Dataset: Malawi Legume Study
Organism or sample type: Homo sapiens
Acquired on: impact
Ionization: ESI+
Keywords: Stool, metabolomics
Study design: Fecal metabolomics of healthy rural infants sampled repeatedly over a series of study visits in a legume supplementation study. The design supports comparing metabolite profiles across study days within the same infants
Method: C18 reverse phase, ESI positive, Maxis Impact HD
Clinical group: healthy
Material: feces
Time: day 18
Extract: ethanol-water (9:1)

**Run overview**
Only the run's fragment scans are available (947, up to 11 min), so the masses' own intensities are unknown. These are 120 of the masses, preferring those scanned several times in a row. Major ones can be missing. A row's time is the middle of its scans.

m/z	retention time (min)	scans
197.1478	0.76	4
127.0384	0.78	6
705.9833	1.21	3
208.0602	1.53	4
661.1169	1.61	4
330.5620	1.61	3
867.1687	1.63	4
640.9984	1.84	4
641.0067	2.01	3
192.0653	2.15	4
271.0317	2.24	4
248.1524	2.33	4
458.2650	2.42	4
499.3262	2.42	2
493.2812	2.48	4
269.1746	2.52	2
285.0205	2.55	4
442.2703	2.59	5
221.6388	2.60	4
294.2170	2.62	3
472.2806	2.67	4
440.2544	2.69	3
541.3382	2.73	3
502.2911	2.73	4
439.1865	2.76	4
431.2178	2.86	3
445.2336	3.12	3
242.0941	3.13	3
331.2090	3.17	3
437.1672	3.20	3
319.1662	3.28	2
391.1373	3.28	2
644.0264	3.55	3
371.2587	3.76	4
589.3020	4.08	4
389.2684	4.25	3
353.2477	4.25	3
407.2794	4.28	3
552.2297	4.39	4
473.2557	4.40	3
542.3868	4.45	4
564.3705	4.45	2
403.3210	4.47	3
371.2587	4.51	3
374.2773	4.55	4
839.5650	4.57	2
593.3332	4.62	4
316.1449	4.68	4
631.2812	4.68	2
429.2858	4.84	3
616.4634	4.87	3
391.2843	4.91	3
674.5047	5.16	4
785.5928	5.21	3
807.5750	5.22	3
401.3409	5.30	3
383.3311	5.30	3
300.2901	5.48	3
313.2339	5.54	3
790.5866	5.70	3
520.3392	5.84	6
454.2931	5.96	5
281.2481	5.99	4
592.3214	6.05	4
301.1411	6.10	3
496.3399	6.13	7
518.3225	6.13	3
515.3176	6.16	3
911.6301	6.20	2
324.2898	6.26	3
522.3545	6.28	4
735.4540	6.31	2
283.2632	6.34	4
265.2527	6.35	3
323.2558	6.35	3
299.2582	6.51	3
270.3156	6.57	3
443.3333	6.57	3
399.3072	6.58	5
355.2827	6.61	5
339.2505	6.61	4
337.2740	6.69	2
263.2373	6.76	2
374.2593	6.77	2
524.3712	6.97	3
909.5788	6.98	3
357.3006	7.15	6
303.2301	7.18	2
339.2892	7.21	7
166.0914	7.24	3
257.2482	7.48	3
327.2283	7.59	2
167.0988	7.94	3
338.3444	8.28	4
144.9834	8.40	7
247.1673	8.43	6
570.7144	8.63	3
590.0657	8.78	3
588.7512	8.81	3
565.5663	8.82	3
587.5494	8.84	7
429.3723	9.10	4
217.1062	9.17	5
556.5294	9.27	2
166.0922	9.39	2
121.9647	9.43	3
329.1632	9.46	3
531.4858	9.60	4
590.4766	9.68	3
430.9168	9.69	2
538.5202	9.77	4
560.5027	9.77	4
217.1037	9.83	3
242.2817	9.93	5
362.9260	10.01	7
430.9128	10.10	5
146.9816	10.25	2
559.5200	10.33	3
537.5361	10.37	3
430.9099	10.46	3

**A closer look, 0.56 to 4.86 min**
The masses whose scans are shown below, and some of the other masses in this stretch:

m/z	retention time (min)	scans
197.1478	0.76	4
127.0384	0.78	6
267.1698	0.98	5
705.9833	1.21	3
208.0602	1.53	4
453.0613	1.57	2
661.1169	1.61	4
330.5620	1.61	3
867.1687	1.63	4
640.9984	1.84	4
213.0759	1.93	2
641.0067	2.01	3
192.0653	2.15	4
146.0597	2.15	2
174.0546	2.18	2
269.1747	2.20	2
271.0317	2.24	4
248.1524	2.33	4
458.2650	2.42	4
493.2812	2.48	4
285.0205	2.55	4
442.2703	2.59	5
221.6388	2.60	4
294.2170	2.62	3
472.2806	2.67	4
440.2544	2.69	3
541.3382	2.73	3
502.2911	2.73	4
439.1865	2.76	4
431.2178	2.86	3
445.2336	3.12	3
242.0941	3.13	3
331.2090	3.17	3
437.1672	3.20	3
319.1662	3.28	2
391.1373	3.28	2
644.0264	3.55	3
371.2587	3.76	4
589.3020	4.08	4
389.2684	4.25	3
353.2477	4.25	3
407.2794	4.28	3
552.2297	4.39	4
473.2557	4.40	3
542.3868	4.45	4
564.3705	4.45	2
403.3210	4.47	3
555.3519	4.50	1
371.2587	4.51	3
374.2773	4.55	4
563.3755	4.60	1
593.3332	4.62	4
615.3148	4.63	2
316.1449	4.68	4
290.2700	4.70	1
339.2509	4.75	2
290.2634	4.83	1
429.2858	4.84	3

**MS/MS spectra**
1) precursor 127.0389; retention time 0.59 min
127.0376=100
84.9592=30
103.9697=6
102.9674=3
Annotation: Best ion formula, uncertain: C6H7O3+. A better scan would help confirm this.

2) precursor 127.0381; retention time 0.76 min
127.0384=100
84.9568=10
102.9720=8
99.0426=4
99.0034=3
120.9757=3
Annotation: Likely inorganic or metal-containing ion. Confidence 0.80.

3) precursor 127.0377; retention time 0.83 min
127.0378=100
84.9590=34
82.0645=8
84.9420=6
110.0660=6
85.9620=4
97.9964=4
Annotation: Likely inorganic or metal-containing ion. A better scan would help confirm this. Confidence 0.51.

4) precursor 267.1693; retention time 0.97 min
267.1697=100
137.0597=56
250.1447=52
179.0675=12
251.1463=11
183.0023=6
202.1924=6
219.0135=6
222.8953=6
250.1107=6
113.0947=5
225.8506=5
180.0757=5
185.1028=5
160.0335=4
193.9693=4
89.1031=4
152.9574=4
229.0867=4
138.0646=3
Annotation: [M+H]+ of C14H22N2O3; best candidate, uncertain: COc1cc(CCC(=O)NCCCCN)ccc1O. Confidence 0.65. Class: Phenols.
Ranked candidates for C14H22N2O3 [M+H]+:
- COc1cc(CCC(=O)NCCCCN)ccc1O: 65%
- something else: 35%
Peak formulas, by exact mass:
- 267.1697 precursor
- 250.1447 C14H20NO3+ (NH3 lost)
- 137.0597 C8H9O2+ (C6H14N2O lost)

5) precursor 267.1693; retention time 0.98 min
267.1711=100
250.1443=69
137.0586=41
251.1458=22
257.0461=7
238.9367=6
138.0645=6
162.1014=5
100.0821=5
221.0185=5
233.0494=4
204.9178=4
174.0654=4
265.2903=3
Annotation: [M+H]+ of C14H22N2O3; best candidate, uncertain: COc1cc(CCC(=O)NCCCCN)ccc1O. Confidence 0.65. Class: Phenols.
Ranked candidates for C14H22N2O3 [M+H]+:
- COc1cc(CCC(=O)NCCCCN)ccc1O: 65%
- something else: 35%
Peak formulas, by exact mass:
- 267.1711 precursor
- 250.1443 C14H20NO3+ (NH3 lost)
- 137.0586 C8H9O2+ (C6H14N2O lost)

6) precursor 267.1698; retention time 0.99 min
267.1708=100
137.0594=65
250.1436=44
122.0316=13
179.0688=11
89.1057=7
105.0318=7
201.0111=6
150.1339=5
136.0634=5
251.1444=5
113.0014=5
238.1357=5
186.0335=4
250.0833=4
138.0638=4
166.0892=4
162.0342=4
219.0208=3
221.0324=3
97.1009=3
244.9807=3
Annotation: [M+H]+ of C14H22N2O3; best candidate, uncertain: COc1cc(CCC(=O)NCCCCN)ccc1O. Confidence 0.64. Class: Phenols.
Ranked candidates for C14H22N2O3 [M+H]+:
- COc1cc(CCC(=O)NCCCCN)ccc1O: 64%
- something else: 36%
Peak formulas, by exact mass:
- 267.1708 precursor
- 250.1436 C14H20NO3+ (NH3 lost)
- 137.0594 C8H9O2+ (C6H14N2O lost)
- 97.1009 C7H13+ (C7H10N2O3 lost)

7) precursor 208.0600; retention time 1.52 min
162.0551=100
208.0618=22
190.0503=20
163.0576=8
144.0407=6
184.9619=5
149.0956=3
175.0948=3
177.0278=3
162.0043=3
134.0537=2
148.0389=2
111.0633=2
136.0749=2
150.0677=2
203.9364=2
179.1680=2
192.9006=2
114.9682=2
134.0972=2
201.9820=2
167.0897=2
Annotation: Likely formula C10H9NO4 ([M+H]+, ion C10H10NO4+). A better scan would help confirm this. Confidence 0.92.
Peak formulas, by exact mass:
- 208.0618 precursor
- 190.0503 C10H8NO3+ (H2O lost)
- 162.0551 C9H8NO2+ (CH2O2 lost)

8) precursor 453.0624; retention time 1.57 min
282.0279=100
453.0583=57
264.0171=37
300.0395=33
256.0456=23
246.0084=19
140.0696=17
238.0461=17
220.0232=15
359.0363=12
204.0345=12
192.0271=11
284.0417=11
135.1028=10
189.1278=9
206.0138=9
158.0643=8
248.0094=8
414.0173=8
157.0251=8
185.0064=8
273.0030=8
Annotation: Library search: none. Candidate ion formulas, none certain: C15H21N2O10S2+, score 0.16.

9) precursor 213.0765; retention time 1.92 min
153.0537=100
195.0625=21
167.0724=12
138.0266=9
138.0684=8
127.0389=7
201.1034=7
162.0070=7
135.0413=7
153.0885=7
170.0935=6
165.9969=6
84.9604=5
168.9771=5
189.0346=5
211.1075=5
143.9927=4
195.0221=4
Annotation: Likely formula C10H12O5 ([M+H]+, ion C10H13O5+). Confidence 0.81.
Ranked candidates for C10H12O5 [M+H]+:
- 2-(2-carboxyethyl)-4,5-dimethylfuran-3-carboxylic acid, Cc1oc(CCC(=O)O)c(C(=O)O)c1C: 13%
- something else: 87%
Peak formulas, by exact mass:
- 153.0537 C8H9O3+ (C2H4O2 lost)
- 127.0389 C6H7O3+ (C4H6O2 lost)

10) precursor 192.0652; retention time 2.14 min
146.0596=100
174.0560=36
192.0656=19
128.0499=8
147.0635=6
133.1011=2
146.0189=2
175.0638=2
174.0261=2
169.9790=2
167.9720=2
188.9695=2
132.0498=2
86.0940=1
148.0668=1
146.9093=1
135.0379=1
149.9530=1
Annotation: Likely (2-oxo-2,3-dihydro-1H-indol-3-yl)acetic acid, O=C(O)CC1C(O)=Nc2ccccc21 (C10H9NO3, [M+H]+). Confidence 0.78. Class: Indoles and derivatives.
Ranked candidates for C10H9NO3 [M+H]+:
- (2-oxo-2,3-dihydro-1H-indol-3-yl)acetic acid, O=C(O)CC1C(O)=Nc2ccccc21: 78%
- 4-hydroxy-1,2-dihydroquinoline-2-carboxylic acid, O=C(O)C1C=C(O)c2ccccc2N1: 3%
- something else: 19%
Peak formulas, by exact mass:
- 192.0656 precursor
- 174.0560 C10H8NO2+ (H2O lost)
- 146.0596 C9H8NO+ (CH2O2 lost)
- 128.0499 C9H6N+ (CH2O2 + H2O lost)

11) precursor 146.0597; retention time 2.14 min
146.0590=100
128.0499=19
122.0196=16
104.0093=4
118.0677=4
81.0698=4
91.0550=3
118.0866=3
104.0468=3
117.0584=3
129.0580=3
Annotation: Ion formula C9H8NO+; adduct and structure open. Possibly formed in the source.

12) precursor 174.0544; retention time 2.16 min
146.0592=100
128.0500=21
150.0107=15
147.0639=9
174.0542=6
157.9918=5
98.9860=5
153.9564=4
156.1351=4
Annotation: Comes out with scan 10, and together they fit one molecule, C10H9NO3, as [M+H]+ there and [M+H-H2O]+ here. So this ion is probably C10H8NO2+.
Ranked candidates:
- (2-oxo-2,3-dihydro-1H-indol-3-yl)acetic acid, O=C(O)CC1C(O)=Nc2ccccc21 as [M+H-H2O]+: 7%
- N-Phenylmaleimide, O=C1C=CC(=O)N1c1ccccc1 as [M+H]+: 3%
- something else: 90%
Peak formulas, by exact mass:
- 174.0542 precursor
- 146.0592 C9H8NO+ (CO lost)
- 128.0500 C9H6N+ (CH2O2 lost)

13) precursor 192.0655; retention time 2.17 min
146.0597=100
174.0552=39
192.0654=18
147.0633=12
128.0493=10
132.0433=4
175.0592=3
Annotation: Likely (2-oxo-2,3-dihydro-1H-indol-3-yl)acetic acid, O=C(O)CC1C(O)=Nc2ccccc21 (C10H9NO3, [M+H]+). Confidence 0.78. Class: Indoles and derivatives.
Ranked candidates for C10H9NO3 [M+H]+:
- (2-oxo-2,3-dihydro-1H-indol-3-yl)acetic acid, O=C(O)CC1C(O)=Nc2ccccc21: 78%
- 4-hydroxy-1,2-dihydroquinoline-2-carboxylic acid, O=C(O)C1C=C(O)c2ccccc2N1: 3%
- something else: 19%
Peak formulas, by exact mass:
- 192.0654 precursor
- 174.0552 C10H8NO2+ (H2O lost)
- 146.0597 C9H8NO+ (CH2O2 lost)
- 128.0493 C9H6N+ (CH2O2 + H2O lost)

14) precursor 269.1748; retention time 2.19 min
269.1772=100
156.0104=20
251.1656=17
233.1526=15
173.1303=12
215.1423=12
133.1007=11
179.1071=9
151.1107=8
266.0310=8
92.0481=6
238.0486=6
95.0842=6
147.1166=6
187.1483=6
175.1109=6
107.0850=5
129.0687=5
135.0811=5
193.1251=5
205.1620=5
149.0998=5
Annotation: Ion formula C15H25O4+; adduct and structure open. Confidence 0.98.
Peak formulas, by exact mass:
- 269.1772 precursor
- 251.1656 C15H23O3+ (H2O lost)
- 233.1526 C15H21O2+ (2 H2O lost)
- 215.1423 C15H19O+ (3 H2O lost)
- 187.1483 C14H19+
- 179.1071 C11H15O2+ (C4H10O2 lost)
- 175.1109 C12H15O+
- 151.1107 C10H15O+ (C5H10O3 lost)
- 147.1166 C11H15+ (C4H10O4 lost)
- 135.0811 C9H11O+ (C6H14O3 lost)
- 133.1007 C10H13+ (C5H12O4 lost)
- 129.0687 C10H9+
- 107.0850 C8H11+ (C7H14O4 lost)

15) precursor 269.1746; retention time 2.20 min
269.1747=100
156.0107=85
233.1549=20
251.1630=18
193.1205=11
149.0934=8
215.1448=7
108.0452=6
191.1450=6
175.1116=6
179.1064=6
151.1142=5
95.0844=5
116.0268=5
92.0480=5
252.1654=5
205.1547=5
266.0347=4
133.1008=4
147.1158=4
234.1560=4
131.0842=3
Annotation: Likely formula C15H24O4 ([M+H]+, ion C15H25O4+).

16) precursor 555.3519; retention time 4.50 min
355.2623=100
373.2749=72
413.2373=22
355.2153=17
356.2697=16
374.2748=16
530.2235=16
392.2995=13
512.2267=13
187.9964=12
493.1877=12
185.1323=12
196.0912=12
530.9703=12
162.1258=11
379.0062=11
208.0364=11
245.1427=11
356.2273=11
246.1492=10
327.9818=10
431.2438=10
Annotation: Best ion formula, uncertain: C30H51O9+. Much of the strong signal is not assigned to this ion.

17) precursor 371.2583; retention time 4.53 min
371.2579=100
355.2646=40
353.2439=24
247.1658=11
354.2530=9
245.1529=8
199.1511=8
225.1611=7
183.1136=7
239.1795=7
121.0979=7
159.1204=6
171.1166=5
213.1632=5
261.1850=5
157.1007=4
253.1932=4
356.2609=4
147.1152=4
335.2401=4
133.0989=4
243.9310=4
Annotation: Ion formula C24H35O3+; adduct and structure open.

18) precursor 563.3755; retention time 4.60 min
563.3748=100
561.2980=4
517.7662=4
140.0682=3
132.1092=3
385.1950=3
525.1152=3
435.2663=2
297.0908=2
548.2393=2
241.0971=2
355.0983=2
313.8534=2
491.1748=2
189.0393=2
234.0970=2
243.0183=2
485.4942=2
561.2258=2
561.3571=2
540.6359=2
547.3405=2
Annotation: Ion formula C27H56NaO10+; adduct and structure open. Another ion of the same compound would help confirm this.

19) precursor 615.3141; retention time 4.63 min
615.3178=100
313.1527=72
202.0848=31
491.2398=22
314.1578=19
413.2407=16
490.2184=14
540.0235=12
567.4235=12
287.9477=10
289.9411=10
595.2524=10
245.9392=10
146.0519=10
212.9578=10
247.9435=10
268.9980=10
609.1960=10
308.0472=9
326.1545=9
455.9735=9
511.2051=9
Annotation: Ion formula C33H44N4NaO6+; adduct and structure open. A better scan would help confirm this.

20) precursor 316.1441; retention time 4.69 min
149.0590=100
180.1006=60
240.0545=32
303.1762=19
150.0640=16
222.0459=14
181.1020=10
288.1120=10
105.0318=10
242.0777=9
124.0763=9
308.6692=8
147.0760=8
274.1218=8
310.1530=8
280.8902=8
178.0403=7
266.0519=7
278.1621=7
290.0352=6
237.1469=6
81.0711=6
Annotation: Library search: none. Formula: undetermined. Low-mass fragments fit 147.0760 C5H11N2O3+, 81.0711 C6H9+.

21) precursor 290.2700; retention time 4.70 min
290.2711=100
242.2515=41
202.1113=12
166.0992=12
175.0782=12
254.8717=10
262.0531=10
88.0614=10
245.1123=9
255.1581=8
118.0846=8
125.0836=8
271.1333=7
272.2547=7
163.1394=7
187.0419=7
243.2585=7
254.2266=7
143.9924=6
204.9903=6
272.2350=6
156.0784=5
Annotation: Best ion formula, uncertain: C16H36NO3+. A better scan would help confirm this.

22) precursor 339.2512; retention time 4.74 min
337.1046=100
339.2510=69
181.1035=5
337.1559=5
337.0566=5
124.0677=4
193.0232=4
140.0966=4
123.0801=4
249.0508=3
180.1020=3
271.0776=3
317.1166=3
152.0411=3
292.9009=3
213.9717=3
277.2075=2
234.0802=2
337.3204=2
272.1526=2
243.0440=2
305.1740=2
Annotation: Best ion formula, uncertain: C18H36NaO4+. A better scan would help confirm this.

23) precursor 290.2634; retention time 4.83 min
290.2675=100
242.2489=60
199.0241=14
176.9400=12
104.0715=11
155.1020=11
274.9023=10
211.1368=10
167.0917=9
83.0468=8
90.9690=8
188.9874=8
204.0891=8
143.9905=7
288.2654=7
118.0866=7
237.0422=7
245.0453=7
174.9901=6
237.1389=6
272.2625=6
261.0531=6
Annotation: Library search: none. Formula: undetermined.

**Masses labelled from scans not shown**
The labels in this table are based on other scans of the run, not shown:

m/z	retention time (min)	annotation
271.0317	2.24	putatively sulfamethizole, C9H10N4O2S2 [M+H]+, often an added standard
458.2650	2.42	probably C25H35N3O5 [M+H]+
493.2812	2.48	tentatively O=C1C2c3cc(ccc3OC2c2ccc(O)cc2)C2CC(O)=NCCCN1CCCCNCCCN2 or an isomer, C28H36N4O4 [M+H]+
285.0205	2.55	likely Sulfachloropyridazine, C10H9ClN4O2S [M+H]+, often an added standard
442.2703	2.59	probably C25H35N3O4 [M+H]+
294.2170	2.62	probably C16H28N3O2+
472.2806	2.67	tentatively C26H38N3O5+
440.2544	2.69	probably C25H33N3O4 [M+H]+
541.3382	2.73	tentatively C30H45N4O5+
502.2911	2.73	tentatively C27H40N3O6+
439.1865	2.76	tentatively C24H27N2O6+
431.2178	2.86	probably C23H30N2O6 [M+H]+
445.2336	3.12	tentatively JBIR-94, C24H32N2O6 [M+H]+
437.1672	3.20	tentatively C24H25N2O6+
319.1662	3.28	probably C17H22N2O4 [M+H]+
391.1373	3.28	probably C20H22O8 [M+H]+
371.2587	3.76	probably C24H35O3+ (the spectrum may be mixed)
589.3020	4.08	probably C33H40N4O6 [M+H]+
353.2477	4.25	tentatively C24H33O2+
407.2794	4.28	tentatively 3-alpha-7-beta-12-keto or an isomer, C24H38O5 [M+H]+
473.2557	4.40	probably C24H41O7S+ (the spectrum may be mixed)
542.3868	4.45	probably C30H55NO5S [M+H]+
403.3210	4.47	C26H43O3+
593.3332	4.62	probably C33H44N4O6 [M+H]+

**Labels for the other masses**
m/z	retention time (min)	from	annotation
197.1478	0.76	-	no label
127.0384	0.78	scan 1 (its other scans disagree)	tentatively C6H7O3+
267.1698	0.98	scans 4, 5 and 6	tentatively COc1cc(CCC(=O)NCCCCN)ccc1O, C14H22N2O3 [M+H]+
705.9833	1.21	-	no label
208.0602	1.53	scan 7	probably C10H9NO4 [M+H]+
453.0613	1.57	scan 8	no label
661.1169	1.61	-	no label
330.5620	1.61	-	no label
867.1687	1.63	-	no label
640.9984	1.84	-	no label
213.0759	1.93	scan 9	probably C10H12O5 [M+H]+
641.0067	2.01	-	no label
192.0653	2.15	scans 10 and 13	likely (2-oxo-2,3-dihydro-1H-indol-3-yl)acetic acid, C10H9NO3 [M+H]+
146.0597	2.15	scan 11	probably C9H8NO+
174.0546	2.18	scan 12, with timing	probably [M+H-H2O]+ of the molecule that gives 192.0653 (likely (2-oxo-2,3-dihydro-1H-indol-3-yl)acetic acid)
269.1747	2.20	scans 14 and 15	probably C15H24O4 [M+H]+
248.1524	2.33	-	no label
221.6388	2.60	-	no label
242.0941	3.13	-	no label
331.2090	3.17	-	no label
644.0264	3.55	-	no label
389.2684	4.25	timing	probably [M+H-H2O]+ of the molecule that gives 407.2794 (tentatively 3-alpha-7-beta-12-keto or an isomer)
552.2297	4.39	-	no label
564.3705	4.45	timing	probably [M+Na]+ of the molecule that gives 542.3868 (C30H55NO5S)
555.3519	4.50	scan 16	tentatively C30H51O9+ (the spectrum may be mixed)
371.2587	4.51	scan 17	probably C24H35O3+
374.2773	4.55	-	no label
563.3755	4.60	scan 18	probably C27H56NaO10+
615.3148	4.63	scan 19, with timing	probably [M+Na]+ of the molecule that gives 593.3332 (C33H44N4O6)
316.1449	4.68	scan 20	no label
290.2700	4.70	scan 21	tentatively C16H36NO3+
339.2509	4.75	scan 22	tentatively C18H36NaO4+
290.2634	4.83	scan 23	no label
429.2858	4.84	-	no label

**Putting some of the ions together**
- At 2.15 min, 2 masses probably come from one molecule, likely (2-oxo-2,3-dihydro-1H-indol-3-yl)acetic acid (C10H9NO3): 192.0653 [M+H]+ and 174.0546 [M+H-H2O]+.
- At 4.28 min, 2 masses probably come from one molecule, tentatively 3-alpha-7-beta-12-keto or an isomer (C24H38O5): 407.2794 [M+H]+ and 389.2684 [M+H-H2O]+.
- At 4.45 min, 2 masses probably come from one molecule, C30H55NO5S: 542.3868 [M+H]+ and 564.3705 [M+Na]+.
- At 4.62 min, 2 masses probably come from one molecule, C33H44N4O6: 593.3332 [M+H]+ and 615.3148 [M+Na]+.